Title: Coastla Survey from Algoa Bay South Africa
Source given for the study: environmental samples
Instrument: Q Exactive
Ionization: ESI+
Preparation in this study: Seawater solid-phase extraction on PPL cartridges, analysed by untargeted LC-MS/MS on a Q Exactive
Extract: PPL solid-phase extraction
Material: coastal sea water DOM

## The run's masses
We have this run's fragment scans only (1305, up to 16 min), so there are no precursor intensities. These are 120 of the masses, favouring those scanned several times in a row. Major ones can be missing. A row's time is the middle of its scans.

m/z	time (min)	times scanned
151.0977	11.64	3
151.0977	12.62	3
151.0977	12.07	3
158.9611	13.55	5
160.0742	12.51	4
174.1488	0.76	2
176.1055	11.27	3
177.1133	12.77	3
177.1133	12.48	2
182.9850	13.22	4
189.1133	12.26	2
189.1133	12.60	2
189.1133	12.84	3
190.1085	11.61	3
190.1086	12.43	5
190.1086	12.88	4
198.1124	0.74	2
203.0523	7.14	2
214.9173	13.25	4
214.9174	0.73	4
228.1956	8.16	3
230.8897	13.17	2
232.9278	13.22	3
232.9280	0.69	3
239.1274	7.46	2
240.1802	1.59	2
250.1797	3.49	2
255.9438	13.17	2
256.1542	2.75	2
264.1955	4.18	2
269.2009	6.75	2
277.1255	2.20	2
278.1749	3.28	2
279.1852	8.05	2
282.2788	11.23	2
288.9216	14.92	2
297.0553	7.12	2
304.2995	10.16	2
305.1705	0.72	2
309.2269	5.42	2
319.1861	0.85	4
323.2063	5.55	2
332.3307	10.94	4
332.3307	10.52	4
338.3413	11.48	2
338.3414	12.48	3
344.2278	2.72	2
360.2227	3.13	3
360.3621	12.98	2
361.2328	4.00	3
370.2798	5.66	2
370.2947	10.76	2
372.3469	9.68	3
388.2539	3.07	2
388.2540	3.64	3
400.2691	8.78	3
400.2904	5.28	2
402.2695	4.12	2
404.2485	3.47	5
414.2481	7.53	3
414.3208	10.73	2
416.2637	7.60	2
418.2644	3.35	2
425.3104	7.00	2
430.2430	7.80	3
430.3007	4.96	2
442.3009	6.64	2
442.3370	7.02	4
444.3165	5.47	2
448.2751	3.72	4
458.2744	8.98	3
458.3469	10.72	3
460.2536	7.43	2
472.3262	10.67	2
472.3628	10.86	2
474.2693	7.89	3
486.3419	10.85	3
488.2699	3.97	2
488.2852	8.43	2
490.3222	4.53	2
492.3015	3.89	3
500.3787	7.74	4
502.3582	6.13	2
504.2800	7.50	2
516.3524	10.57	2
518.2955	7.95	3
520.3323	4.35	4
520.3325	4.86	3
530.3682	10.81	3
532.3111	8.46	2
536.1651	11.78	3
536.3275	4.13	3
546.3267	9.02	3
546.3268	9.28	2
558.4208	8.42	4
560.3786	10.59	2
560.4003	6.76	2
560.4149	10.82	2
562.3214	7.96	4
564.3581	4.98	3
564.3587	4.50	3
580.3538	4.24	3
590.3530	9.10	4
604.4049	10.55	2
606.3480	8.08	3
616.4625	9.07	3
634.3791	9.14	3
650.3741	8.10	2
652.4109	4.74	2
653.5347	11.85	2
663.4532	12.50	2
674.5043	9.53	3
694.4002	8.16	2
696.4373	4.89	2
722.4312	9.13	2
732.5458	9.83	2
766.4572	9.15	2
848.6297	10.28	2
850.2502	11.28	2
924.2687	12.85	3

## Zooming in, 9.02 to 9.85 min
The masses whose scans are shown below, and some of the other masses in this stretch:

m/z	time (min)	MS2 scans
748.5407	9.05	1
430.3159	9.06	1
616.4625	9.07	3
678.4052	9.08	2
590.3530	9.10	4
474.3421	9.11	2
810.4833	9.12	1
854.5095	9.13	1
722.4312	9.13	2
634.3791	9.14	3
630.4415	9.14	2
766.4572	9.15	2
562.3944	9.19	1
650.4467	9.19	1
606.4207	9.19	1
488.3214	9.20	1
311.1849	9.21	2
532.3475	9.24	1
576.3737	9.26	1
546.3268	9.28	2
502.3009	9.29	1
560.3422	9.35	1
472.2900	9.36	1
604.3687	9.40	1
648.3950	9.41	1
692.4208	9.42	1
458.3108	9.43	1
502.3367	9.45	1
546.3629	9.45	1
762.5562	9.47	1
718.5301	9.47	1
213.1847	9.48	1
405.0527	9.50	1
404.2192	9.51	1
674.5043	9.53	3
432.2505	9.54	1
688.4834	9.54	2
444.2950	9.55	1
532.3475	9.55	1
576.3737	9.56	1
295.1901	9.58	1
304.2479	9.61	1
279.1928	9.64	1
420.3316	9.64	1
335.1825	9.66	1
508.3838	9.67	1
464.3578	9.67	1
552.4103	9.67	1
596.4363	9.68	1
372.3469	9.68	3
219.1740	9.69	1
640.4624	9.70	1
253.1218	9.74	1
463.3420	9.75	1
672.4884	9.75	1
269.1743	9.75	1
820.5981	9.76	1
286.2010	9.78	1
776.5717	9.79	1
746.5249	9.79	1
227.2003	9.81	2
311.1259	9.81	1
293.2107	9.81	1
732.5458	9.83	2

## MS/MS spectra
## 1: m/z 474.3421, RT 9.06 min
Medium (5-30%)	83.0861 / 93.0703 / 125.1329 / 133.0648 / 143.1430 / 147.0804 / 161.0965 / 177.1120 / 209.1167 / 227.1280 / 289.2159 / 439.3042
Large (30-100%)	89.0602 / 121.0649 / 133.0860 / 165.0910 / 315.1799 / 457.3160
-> C25H48NO7+; most likely C25H44O7 as [M+NH4]+. No structure assigned. (p = 0.93). Likely class: Benzene and substituted derivatives.
Peak formulas, by exact mass:
83.0861: C6H11+
93.0703: C7H9+
121.0649: C8H9O+
125.1329: C9H17+
133.0648: C9H9O+
143.1430: C9H19O+
147.0804: C10H11O+
161.0965: C11H13O+
165.0910: C10H13O2+
227.1280: C12H19O4+
457.3160: C25H45O7+ loss of NH3

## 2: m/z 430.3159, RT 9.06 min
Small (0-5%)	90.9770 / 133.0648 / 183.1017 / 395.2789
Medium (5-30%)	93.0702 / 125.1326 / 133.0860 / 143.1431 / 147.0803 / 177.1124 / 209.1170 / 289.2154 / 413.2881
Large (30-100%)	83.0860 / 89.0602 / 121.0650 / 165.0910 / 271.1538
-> The ion is C23H44NO6+. (p = 1.00).
Peak formulas, by exact mass:
83.0860: C6H11+
93.0702: C7H9+
121.0650: C8H9O+
125.1326: C9H17+
143.1431: C9H19O+
147.0803: C10H11O+
165.0910: C10H13O2+
183.1017: C10H15O3+
209.1170: C12H17O3+
271.1538: C14H23O5+

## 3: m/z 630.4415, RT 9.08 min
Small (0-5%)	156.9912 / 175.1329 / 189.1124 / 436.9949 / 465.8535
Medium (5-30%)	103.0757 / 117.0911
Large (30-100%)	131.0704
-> C30H64NO12+; most likely C30H60O12 as [M+NH4]+. No structure assigned. (p = 0.96).
Candidates for C30H60O12 [M+NH4]+, with the chance of each:
CC(O)COC(C)COC(C)COC(C)COC(C)COC(C)COC(C)COC(C)COC(C)COC(C)C(=O)O (in silico): 0.09
CC(O)COC(C)COC(C)COC(C)COC(C)COC(C)COC(C)COC(C)COC(C)COCCC(=O)O: 0.06
something else: 0.85
Peak formulas, by exact mass:
103.0757: C5H11O2+
117.0911: C6H13O2+
131.0704: C6H11O3+

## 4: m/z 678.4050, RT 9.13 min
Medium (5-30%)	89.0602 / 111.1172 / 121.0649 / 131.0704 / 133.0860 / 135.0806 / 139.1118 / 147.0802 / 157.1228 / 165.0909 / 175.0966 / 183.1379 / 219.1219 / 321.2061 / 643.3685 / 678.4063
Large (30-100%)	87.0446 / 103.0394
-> C33H60NO13+; most likely C33H56O13 as [M+NH4]+. No structure assigned. (p = 0.97).
Peak formulas, by exact mass:
87.0446: C4H7O2+
89.0602: C4H9O2+
103.0394: C4H7O3+
111.1172: C8H15+
121.0649: C8H9O+
131.0704: C6H11O3+
135.0806: C9H11O+
139.1118: C9H15O+
147.0802: C10H11O+
157.1228: C9H17O2+
165.0909: C10H13O2+
175.0966: C8H15O4+
183.1379: C11H19O2+
321.2061: C19H29O4+
643.3685: C33H55O12+ loss of H2O + NH3
678.4063: C33H60NO13+ precursor

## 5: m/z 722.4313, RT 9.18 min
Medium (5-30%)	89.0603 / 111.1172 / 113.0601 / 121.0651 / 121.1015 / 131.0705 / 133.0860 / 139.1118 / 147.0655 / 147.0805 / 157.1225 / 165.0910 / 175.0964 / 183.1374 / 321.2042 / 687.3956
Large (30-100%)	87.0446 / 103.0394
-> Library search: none. Formula candidates: C35H64NO14+, score 0.73. The first would be C35H60O14 as [M+NH4]+. Under C35H64NO14+: assigned ions: 687.3956 C35H59O13+, 175.0964 C8H15O4+, 165.0910 C10H13O2+, 157.1225 C9H17O2+, 147.0805 C10H11O+, 147.0655 C6H11O4+, 139.1118 C9H15O+, 131.0705 C6H11O3+, 121.1015 C9H13+, 121.0651 C8H9O+, 113.0601 C6H9O2+, 111.1172 C8H15+, 103.0394 C4H7O3+, 89.0603 C4H9O2+, 87.0446 C4H7O2+. Losses from the precursor: H2O + NH3 to 687.3956.

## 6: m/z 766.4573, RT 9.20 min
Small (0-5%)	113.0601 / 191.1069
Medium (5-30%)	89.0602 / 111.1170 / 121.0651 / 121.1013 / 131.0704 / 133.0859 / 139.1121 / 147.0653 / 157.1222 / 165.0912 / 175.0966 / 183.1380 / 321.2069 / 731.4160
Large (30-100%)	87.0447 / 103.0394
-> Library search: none. No confident formula. Fragments with one fitting formula: 139.1121 C9H15O+, 131.0704 C6H11O3+, 121.1013 C9H13+, 121.0651 C8H9O+, 111.1170 C8H15+, 103.0394 C4H7O3+, 89.0602 C4H9O2+, 87.0447 C4H7O2+.

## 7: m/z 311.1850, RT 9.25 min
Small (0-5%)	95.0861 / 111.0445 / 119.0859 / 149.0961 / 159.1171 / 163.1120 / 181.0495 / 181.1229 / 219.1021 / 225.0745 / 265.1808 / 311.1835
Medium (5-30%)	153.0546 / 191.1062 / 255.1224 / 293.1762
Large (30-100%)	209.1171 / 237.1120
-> C17H27O5+; most likely C17H26O5 as [M+H]+. No structure assigned. (p = 0.83).
Peak formulas, by exact mass:
111.0445: C6H7O2+
153.0546: C8H9O3+
181.1229: C11H17O2+
191.1062: C12H15O2+
209.1171: C12H17O3+
237.1120: C13H17O4+ loss of C4H10O
255.1224: C13H19O5+ loss of C4H8
293.1762: C17H25O4+ loss of H2O
311.1835: C17H27O5+ precursor

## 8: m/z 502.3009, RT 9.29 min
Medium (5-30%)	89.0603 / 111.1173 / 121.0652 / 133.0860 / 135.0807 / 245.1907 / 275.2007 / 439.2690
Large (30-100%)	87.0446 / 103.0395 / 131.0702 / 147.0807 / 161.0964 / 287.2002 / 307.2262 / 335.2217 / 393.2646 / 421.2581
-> C25H44NO9+; most likely C25H40O9 as [M+NH4]+. No structure assigned. (p = 0.79).
Peak formulas, by exact mass:
87.0446: C4H7O2+
89.0603: C4H9O2+
103.0395: C4H7O3+
111.1173: C8H15+
121.0652: C8H9O+
131.0702: C6H11O3+
135.0807: C9H11O+
147.0807: C10H11O+
161.0964: C11H13O+
245.1907: C17H25O+
275.2007: C18H27O2+
335.2217: C20H31O4+
393.2646: C23H37O5+
439.2690: C24H39O7+ loss of CH5NO2

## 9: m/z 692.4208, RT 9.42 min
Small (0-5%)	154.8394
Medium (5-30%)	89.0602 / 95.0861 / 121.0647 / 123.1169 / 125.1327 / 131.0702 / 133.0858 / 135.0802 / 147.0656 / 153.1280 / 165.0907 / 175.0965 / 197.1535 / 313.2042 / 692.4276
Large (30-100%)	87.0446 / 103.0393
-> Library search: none. Formula candidates: C34H62NO13+, score 0.71. The first would be C34H58O13 as [M+NH4]+. Under C34H62NO13+: fragments: 197.1535 C12H21O2+, 175.0965 C8H15O4+, 165.0907 C10H13O2+, 153.1280 C10H17O+, 147.0656 C6H11O4+, 135.0802 C9H11O+, 131.0702 C6H11O3+, 125.1327 C9H17+, 123.1169 C9H15+, 121.0647 C8H9O+, 103.0393 C4H7O3+, 95.0861 C7H11+, 89.0602 C4H9O2+, 87.0446 C4H7O2+.

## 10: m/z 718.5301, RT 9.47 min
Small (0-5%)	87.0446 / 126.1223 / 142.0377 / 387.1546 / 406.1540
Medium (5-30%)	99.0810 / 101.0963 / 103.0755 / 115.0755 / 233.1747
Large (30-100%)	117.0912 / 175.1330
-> C35H76NO13+; most likely C35H72O13 as [M+NH4]+. No structure assigned. (p = 0.97).
Candidates for C35H72O13 [M+NH4]+, with the chance of each:
CC(O)COC(C)COC(C)COC(C)COC(C)COC(C)COC(C)COC(C)COC(C)COC(C)COC(C)COCCO (in silico): 0.12
CC(CO)OCC(C)OCC(C)OCC(C)OCC(C)OCC(C)OCC(C)OCC(C)OCC(C)OCC(C)OCC(C)OCCO (in silico): 0.04
something else: 0.84
Peak formulas, by exact mass:
87.0446: C4H7O2+
99.0810: C6H11O+
101.0963: C6H13O+
103.0755: C5H11O2+
115.0755: C6H11O2+
117.0912: C6H13O2+
175.1330: C9H19O3+
233.1747: C12H25O4+

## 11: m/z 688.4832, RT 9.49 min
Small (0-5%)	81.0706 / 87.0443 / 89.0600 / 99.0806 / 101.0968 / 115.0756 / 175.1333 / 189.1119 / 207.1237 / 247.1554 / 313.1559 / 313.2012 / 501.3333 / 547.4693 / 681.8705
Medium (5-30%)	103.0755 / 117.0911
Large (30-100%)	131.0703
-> C33H70NO13+; most likely C33H66O13 as [M+NH4]+. No structure assigned. (p = 0.97).
Candidates for C33H66O13 [M+NH4]+, with the chance of each:
CC(O)COC(C)COC(C)COC(C)COC(C)COC(C)COC(C)COC(C)COC(C)COC(C)COC(C)C(=O)O (in silico): 0.12
CC(O)COC(C)COC(C)COC(C)COC(C)COC(C)COC(C)COC(C)COC(C)COC(C)COCCC(=O)O: 0.06
something else: 0.82
Peak formulas, by exact mass:
103.0755: C5H11O2+
117.0911: C6H13O2+
131.0703: C6H11O3+
175.1333: C9H19O3+

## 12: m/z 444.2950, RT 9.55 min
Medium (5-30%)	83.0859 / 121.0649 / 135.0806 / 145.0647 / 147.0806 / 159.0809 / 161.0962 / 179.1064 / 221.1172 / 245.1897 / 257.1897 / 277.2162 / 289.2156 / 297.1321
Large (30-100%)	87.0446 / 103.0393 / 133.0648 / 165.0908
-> C23H42NO7+; most likely C23H38O7 as [M+NH4]+. No structure assigned. (p = 0.85).
Peak formulas, by exact mass:
83.0859: C6H11+
87.0446: C4H7O2+
103.0393: C4H7O3+
121.0649: C8H9O+
133.0648: C9H9O+
135.0806: C9H11O+
145.0647: C10H9O+
147.0806: C10H11O+
159.0809: C11H11O+
161.0962: C11H13O+
165.0908: C10H13O2+
179.1064: C11H15O2+
221.1172: C13H17O3+
277.2162: C18H29O2+

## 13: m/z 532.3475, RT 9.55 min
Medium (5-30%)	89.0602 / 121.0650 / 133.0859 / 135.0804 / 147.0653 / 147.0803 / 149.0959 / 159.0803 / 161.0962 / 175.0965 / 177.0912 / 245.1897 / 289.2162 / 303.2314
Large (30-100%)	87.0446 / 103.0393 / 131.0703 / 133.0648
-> C27H50NO9+; most likely C27H46O9 as [M+NH4]+. No structure assigned. (p = 0.93). Likely class: Benzene and substituted derivatives.
Peak formulas, by exact mass:
87.0446: C4H7O2+
89.0602: C4H9O2+
103.0393: C4H7O3+
121.0650: C8H9O+
131.0703: C6H11O3+
133.0648: C9H9O+
135.0804: C9H11O+
147.0653: C6H11O4+
147.0803: C10H11O+
149.0959: C10H13O+
159.0803: C11H11O+
161.0962: C11H13O+
175.0965: C8H15O4+
177.0912: C11H13O2+
245.1897: C17H25O+
289.2162: C19H29O2+

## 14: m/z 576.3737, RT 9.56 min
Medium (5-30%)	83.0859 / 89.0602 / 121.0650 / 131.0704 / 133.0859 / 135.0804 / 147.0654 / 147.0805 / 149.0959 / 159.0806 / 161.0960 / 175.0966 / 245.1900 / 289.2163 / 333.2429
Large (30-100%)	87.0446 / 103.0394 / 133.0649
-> C29H54NO10+; most likely C29H50O10 as [M+NH4]+. No structure assigned. (p = 0.91).
Peak formulas, by exact mass:
83.0859: C6H11+
87.0446: C4H7O2+
89.0602: C4H9O2+
103.0394: C4H7O3+
121.0650: C8H9O+
131.0704: C6H11O3+
133.0649: C9H9O+
135.0804: C9H11O+
147.0654: C6H11O4+
147.0805: C10H11O+
149.0959: C10H13O+
159.0806: C11H11O+
161.0960: C11H13O+
175.0966: C8H15O4+
245.1900: C17H25O+
289.2163: C19H29O2+

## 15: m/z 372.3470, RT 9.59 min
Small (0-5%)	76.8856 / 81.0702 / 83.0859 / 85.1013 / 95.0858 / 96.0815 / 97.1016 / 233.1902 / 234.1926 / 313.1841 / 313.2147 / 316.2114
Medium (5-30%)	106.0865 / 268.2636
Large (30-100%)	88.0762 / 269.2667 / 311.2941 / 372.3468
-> C22H46NO3+; most likely C22H45NO3 as [M+H]+. No structure assigned. (p = 0.96). Likely class: Fatty Acyls.
Candidates for C22H45NO3 [M+H]+, with the chance of each:
N,N-bis(2-hydroxyethyl)octadecanamide, CCCCCCCCCCCCCCCCCC(=O)N(CCO)CCO: 0.14
2-(2-hydroxyethylamino)ethyl octadecanoate, CCCCCCCCCCCCCCCCCC(=O)OCCNCCO: 0.14
something else: 0.72
Peak formulas, by exact mass:
88.0762: C4H10NO+
106.0865: C4H12NO2+
268.2636: C17H34NO+
372.3468: C22H46NO3+ precursor

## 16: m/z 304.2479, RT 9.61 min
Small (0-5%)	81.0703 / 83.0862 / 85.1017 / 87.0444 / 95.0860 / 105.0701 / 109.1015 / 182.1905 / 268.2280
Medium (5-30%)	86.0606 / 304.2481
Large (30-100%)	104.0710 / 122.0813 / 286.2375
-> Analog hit: Lauric isopropanolamide | CCCCCCCCCCCC(=O)NCC(C)O | [M+H]+ | delta +46.0055 | +CH2O2. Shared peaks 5, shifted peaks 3. That gives C16H33NO4 ([M+H]+). The scaffold is a hypothesis.
Peak formulas, by exact mass:
81.0703: C6H9+
83.0862: C6H11+
85.1017: C6H13+
95.0860: C7H11+
104.0710: C4H10NO2+
109.1015: C8H13+
122.0813: C4H12NO3+
286.2375: C16H32NO3+ loss of H2O
304.2481: C16H34NO4+ precursor

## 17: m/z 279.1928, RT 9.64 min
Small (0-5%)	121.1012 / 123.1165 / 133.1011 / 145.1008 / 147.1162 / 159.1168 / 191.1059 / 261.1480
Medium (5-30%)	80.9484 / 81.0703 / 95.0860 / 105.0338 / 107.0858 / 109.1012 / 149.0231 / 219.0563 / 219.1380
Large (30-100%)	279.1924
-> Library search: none. No confident formula. Fragments with one fitting formula: 109.1012 C8H13+, 95.0860 C7H11+, 81.0703 C6H9+.

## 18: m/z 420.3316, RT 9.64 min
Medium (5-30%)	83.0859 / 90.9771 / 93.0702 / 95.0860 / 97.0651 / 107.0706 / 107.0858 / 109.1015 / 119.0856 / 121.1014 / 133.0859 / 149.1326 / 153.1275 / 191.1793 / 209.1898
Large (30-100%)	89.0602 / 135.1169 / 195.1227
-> C22H46NO6+; most likely C22H42O6 as [M+NH4]+. No structure assigned. (p = 0.91).
Peak formulas, by exact mass:
83.0859: C6H11+
93.0702: C7H9+
95.0860: C7H11+
97.0651: C6H9O+
107.0706: C4H11O3+
107.0858: C8H11+
109.1015: C8H13+
119.0856: C9H11+
121.1014: C9H13+
135.1169: C10H15+
149.1326: C11H17+
153.1275: C10H17O+
191.1793: C14H23+
195.1227: C8H19O5+
209.1898: C14H25O+

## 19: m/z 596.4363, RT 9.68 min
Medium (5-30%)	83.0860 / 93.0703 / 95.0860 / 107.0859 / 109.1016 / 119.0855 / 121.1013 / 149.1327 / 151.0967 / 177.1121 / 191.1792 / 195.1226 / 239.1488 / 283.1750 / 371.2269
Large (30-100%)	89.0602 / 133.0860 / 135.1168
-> Best ion formula, uncertain: C30H62NO10+. (p = 0.52).
Peak formulas, by exact mass:
83.0860: C6H11+
89.0602: C4H9O2+
93.0703: C7H9+
95.0860: C7H11+
107.0859: C8H11+
109.1016: C8H13+
119.0855: C9H11+
121.1013: C9H13+
135.1168: C10H15+
149.1327: C11H17+
151.0967: C6H15O4+
177.1121: C8H17O4+
191.1792: C14H23+
195.1226: C8H19O5+
239.1488: C10H23O6+
283.1750: C12H27O7+

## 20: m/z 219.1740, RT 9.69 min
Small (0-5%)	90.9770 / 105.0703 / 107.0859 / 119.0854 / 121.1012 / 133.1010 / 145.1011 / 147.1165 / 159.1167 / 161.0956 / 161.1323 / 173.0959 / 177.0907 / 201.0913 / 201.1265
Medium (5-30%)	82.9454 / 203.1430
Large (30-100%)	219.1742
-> The ion is C15H23O+. (p = 1.00).
Peak formulas, by exact mass:
105.0703: C8H9+
107.0859: C8H11+
119.0854: C9H11+
121.1012: C9H13+ loss of C6H10O
145.1011: C11H13+ loss of C4H10O
147.1165: C11H15+ loss of C4H8O
159.1167: C12H15+ loss of C3H8O
161.0956: C11H13O+ loss of C4H10
161.1323: C12H17+ loss of C3H6O
203.1430: C14H19O+ loss of CH4
219.1742: C15H23O+ precursor

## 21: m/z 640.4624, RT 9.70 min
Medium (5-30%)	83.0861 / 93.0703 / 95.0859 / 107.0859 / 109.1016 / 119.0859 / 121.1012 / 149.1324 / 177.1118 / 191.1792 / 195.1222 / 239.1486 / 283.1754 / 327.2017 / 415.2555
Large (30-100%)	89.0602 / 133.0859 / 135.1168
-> Best ion formula, uncertain: C32H66NO11+. This spectrum alone may not be enough to confirm it. (p = 0.79).
Peak formulas, by exact mass:
83.0861: C6H11+
89.0602: C4H9O2+
93.0703: C7H9+
95.0859: C7H11+
107.0859: C8H11+
109.1016: C8H13+
119.0859: C9H11+
121.1012: C9H13+
135.1168: C10H15+
149.1324: C11H17+
177.1118: C8H17O4+
191.1792: C14H23+
239.1486: C10H23O6+
283.1754: C12H27O7+
327.2017: C14H31O8+
415.2555: C18H39O10+

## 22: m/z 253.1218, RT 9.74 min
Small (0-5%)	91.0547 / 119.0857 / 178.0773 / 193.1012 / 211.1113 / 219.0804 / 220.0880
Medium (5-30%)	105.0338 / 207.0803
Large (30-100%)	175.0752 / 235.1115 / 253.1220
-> C17H17O2+; most likely C17H16O2 as [M+H]+. No structure assigned. (p = 0.99).
Peak formulas, by exact mass:
105.0338: C7H5O+
175.0752: C11H11O2+ loss of C6H6
207.0803: C15H11O+ loss of C2H6O
235.1115: C17H15O+ loss of H2O
253.1220: C17H17O2+ precursor

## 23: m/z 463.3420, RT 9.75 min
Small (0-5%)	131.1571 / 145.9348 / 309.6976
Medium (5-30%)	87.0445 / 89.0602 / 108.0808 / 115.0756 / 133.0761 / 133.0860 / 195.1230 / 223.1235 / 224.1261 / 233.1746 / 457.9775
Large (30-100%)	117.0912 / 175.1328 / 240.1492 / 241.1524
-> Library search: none. No confident formula. Fragments with one fitting formula: 117.0912 C6H13O2+, 115.0756 C6H11O2+, 108.0808 C7H10N+, 89.0602 C4H9O2+, 87.0445 C4H7O2+.

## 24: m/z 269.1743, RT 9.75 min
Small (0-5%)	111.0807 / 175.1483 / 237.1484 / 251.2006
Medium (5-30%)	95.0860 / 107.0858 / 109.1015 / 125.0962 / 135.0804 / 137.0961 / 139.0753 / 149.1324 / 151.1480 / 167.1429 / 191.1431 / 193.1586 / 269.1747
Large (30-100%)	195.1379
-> C15H25O4+; most likely C15H24O4 as [M+H]+. No structure assigned. (p = 0.91).
Peak formulas, by exact mass:
95.0860: C7H11+
107.0858: C8H11+
109.1015: C8H13+
125.0962: C8H13O+
135.0804: C9H11O+
137.0961: C9H13O+
139.0753: C8H11O2+
149.1324: C11H17+
151.1480: C11H19+
167.1429: C11H19O+
175.1483: C13H19+ loss of C2H6O4
191.1431: C13H19O+ loss of C2H6O3
193.1586: C13H21O+ loss of C2H4O3
195.1379: C12H19O2+ loss of C3H6O2
237.1484: C14H21O3+ loss of CH4O
269.1747: C15H25O4+ precursor

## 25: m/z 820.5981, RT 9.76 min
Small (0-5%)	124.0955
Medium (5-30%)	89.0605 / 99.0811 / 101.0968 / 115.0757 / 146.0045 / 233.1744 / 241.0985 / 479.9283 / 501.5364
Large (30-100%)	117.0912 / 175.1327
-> Best ion formula, uncertain: C40H86NO15+. (p = 0.54).
Candidates for C40H82O15 [M+NH4]+, with the chance of each:
COCC(O)COC(C)COC(C)COC(C)COC(C)COC(C)COC(C)COC(C)COC(C)COC(C)COC(C)COC(C)COC(C)CO: 0.36
something else: 0.64
Peak formulas, by exact mass:
89.0605: C4H9O2+
99.0811: C6H11O+
101.0968: C6H13O+
115.0757: C6H11O2+
117.0912: C6H13O2+
175.1327: C9H19O3+
233.1744: C12H25O4+

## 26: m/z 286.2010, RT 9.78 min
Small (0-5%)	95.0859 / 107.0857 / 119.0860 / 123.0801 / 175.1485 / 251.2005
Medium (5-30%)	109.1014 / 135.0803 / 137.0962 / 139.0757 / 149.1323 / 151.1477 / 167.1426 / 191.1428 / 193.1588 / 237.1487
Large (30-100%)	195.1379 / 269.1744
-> Appears at about the same time as scan 24, and the two masses fit one molecule, C15H24O4, as [M+H]+ there and [M+NH4]+ here. The ion is then C15H28NO4+.
Peak formulas, by exact mass:
109.1014: C8H13+
135.0803: C9H11O+
137.0962: C9H13O+
139.0757: C8H11O2+
149.1323: C11H17+
151.1477: C11H19+
167.1426: C11H19O+
175.1485: C13H19+
191.1428: C13H19O+
193.1588: C13H21O+ loss of C2H7NO3
195.1379: C12H19O2+ loss of C3H9NO2
237.1487: C14H21O3+
269.1744: C15H25O4+ loss of NH3

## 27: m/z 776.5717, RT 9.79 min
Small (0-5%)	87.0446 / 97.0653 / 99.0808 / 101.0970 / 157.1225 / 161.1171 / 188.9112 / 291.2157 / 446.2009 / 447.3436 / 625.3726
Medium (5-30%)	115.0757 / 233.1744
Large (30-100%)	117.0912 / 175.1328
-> C38H82NO14+; most likely C38H78O14 as [M+NH4]+. No structure assigned. (p = 0.74).
Candidates for C38H78O14 [M+NH4]+, with the chance of each:
CCOCC(O)COC(C)COC(C)COC(C)COC(C)COC(C)COC(C)COC(C)COC(C)COC(C)COC(C)COC(C)CO: 0.13
CC(O)COC(C)COC(C)COC(C)COC(C)COC(C)COC(C)COC(C)COC(C)COC(C)COC(C)COC(C)COCCO (in silico): 0.08
CC(CO)OCC(C)OCC(C)OCC(C)OCC(C)OCC(C)OCC(C)OCC(C)OCC(C)OCC(C)OCC(C)OCC(C)OCCO (in silico): 0.06
something else: 0.73
Peak formulas, by exact mass:
99.0808: C6H11O+
115.0757: C6H11O2+
117.0912: C6H13O2+
175.1328: C9H19O3+
233.1744: C12H25O4+

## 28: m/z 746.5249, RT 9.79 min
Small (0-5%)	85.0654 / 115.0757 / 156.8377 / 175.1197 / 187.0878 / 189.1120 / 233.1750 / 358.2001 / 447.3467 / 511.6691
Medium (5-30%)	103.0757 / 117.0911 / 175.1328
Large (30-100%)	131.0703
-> C36H76NO14+; most likely C36H72O14 as [M+NH4]+. No structure assigned. (p = 0.74).
Candidates for C36H72O14 [M+NH4]+, with the chance of each:
CC(O)COC(C)COC(C)COC(C)COC(C)COC(C)COC(C)COC(C)COC(C)COC(C)COC(C)COC(C)C(=O)O (in silico): 0.10
CC(O)COC(C)COC(C)COC(C)COC(C)COC(C)COC(C)COC(C)COC(C)COC(C)COC(C)COCCC(=O)O: 0.05
something else: 0.85
Peak formulas, by exact mass:
103.0757: C5H11O2+
117.0911: C6H13O2+
131.0703: C6H11O3+
175.1328: C9H19O3+
189.1120: C9H17O4+

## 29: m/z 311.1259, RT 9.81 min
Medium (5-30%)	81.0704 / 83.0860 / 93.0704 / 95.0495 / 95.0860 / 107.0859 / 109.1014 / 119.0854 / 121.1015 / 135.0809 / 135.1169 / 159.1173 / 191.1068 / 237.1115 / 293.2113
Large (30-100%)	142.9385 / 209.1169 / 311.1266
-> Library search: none. No confident formula. Fragments with one fitting formula: 159.1173 C12H15+, 135.1169 C10H15+, 135.0809 C9H11O+, 121.1015 C9H13+, 119.0854 C9H11+, 109.1014 C8H13+, 107.0859 C8H11+, 95.0860 C7H11+, 95.0495 C6H7O+, 93.0704 C7H9+, 83.0860 C6H11+, 81.0704 C6H9+.

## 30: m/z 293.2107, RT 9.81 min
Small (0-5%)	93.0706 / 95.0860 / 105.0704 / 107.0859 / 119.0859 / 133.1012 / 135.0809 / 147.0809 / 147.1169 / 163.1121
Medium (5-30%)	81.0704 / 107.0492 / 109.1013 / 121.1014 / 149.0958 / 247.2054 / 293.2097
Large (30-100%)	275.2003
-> The ion is C18H29O3+. (p = 1.00).
Candidates for C18H28O3 [M+H]+, with the chance of each:
FA 18:4+1O, CCC=CCC1C(=O)C=CC1CCCCCCCC(=O)O: 0.16
16-(oxiren-2-yl)hexadeca-13,15-dienoic acid, O=C(O)CCCCCCCCCCCC=CC=CC1=CO1: 0.03
something else: 0.81
Peak formulas, by exact mass:
81.0704: C6H9+
93.0706: C7H9+
95.0860: C7H11+
107.0492: C7H7O+
107.0859: C8H11+
109.1013: C8H13+
119.0859: C9H11+
121.1014: C9H13+
149.0958: C10H13O+
247.2054: C17H27O+ loss of CH2O2
275.2003: C18H27O2+ loss of H2O
293.2097: C18H29O3+ precursor

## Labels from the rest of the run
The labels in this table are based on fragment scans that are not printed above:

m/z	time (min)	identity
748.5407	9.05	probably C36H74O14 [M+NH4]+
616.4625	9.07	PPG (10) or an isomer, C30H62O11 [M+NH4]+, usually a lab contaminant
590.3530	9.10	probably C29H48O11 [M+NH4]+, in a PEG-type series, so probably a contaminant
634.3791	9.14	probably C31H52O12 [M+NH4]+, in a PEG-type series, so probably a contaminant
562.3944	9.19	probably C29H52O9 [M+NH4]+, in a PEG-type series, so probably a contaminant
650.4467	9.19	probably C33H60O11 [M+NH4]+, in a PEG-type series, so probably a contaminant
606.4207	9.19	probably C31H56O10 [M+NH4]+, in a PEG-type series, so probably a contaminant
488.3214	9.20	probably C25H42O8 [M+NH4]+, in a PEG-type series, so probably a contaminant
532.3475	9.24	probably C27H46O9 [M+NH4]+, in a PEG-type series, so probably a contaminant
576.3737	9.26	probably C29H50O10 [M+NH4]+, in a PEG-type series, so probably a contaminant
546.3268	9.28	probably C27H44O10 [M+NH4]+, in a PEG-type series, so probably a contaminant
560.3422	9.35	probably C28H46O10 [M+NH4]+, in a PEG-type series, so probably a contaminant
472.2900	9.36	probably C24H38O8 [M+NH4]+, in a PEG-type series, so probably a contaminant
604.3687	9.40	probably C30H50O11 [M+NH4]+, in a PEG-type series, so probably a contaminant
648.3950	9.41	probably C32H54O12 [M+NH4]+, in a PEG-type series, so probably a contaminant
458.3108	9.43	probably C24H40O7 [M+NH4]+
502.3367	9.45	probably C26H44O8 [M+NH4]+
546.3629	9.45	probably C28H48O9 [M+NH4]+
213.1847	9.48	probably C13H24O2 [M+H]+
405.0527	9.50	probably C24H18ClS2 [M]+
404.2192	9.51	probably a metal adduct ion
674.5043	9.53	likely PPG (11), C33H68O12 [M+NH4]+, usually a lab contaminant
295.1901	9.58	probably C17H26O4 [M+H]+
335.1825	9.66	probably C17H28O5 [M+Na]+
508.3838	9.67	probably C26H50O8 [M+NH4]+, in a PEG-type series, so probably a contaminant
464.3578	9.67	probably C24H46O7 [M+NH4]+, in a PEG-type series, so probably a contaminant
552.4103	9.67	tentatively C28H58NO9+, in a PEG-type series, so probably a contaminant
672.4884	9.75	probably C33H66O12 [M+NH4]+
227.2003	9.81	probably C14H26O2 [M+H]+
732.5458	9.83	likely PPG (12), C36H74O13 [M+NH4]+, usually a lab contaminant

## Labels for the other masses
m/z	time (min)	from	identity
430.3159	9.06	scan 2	C23H44NO6+, in a PEG-type series, so probably a contaminant
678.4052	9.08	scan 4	probably C33H56O13 [M+NH4]+, in a PEG-type series, so probably a contaminant
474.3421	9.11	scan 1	probably C25H44O7 [M+NH4]+, in a PEG-type series, so probably a contaminant
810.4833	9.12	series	probably a PEG-type polymer or detergent, one of a series with steps of C2H4O
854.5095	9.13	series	probably a PEG-type polymer or detergent, one of a series with steps of C2H4O
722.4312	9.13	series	probably a PEG-type polymer or detergent, one of a series with steps of C2H4O
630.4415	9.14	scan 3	probably C30H60O12 [M+NH4]+
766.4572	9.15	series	probably a PEG-type polymer or detergent, one of a series with steps of C2H4O
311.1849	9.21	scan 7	probably C17H26O5 [M+H]+
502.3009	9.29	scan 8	probably C25H40O9 [M+NH4]+, in a PEG-type series, so probably a contaminant
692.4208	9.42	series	probably a PEG-type polymer or detergent, one of a series with steps of C2H4O
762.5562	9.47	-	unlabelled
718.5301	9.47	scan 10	probably C35H72O13 [M+NH4]+
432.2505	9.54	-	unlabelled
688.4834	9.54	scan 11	probably C33H66O13 [M+NH4]+
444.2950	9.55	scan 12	probably C23H38O7 [M+NH4]+, in a PEG-type series, so probably a contaminant
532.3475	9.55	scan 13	probably C27H46O9 [M+NH4]+, in a PEG-type series, so probably a contaminant
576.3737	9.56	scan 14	probably C29H50O10 [M+NH4]+, in a PEG-type series, so probably a contaminant
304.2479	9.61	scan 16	probably C16H33NO4 [M+H]+
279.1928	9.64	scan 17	unlabelled
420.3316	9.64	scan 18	probably C22H42O6 [M+NH4]+, in a PEG-type series, so probably a contaminant
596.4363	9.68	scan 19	tentatively C30H62NO10+, in a PEG-type series, so probably a contaminant
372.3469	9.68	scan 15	probably C22H45NO3 [M+H]+
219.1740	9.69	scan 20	C15H23O+
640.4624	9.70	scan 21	tentatively C32H66NO11+, in a PEG-type series, so probably a contaminant
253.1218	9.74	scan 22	probably C17H16O2 [M+H]+
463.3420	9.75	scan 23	unlabelled
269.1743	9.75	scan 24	probably C15H24O4 [M+H]+
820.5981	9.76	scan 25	tentatively C40H86NO15+
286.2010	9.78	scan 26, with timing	probably [M+NH4]+ of the molecule that gives 269.1743 (C15H24O4)
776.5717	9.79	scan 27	probably C38H78O14 [M+NH4]+
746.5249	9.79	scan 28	probably C36H72O14 [M+NH4]+
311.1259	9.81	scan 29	unlabelled
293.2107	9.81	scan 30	C18H29O3+

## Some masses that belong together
- At 9.75 min, 2 masses probably come from one molecule, C15H24O4: 269.1743 [M+H]+ and 286.2010 [M+NH4]+.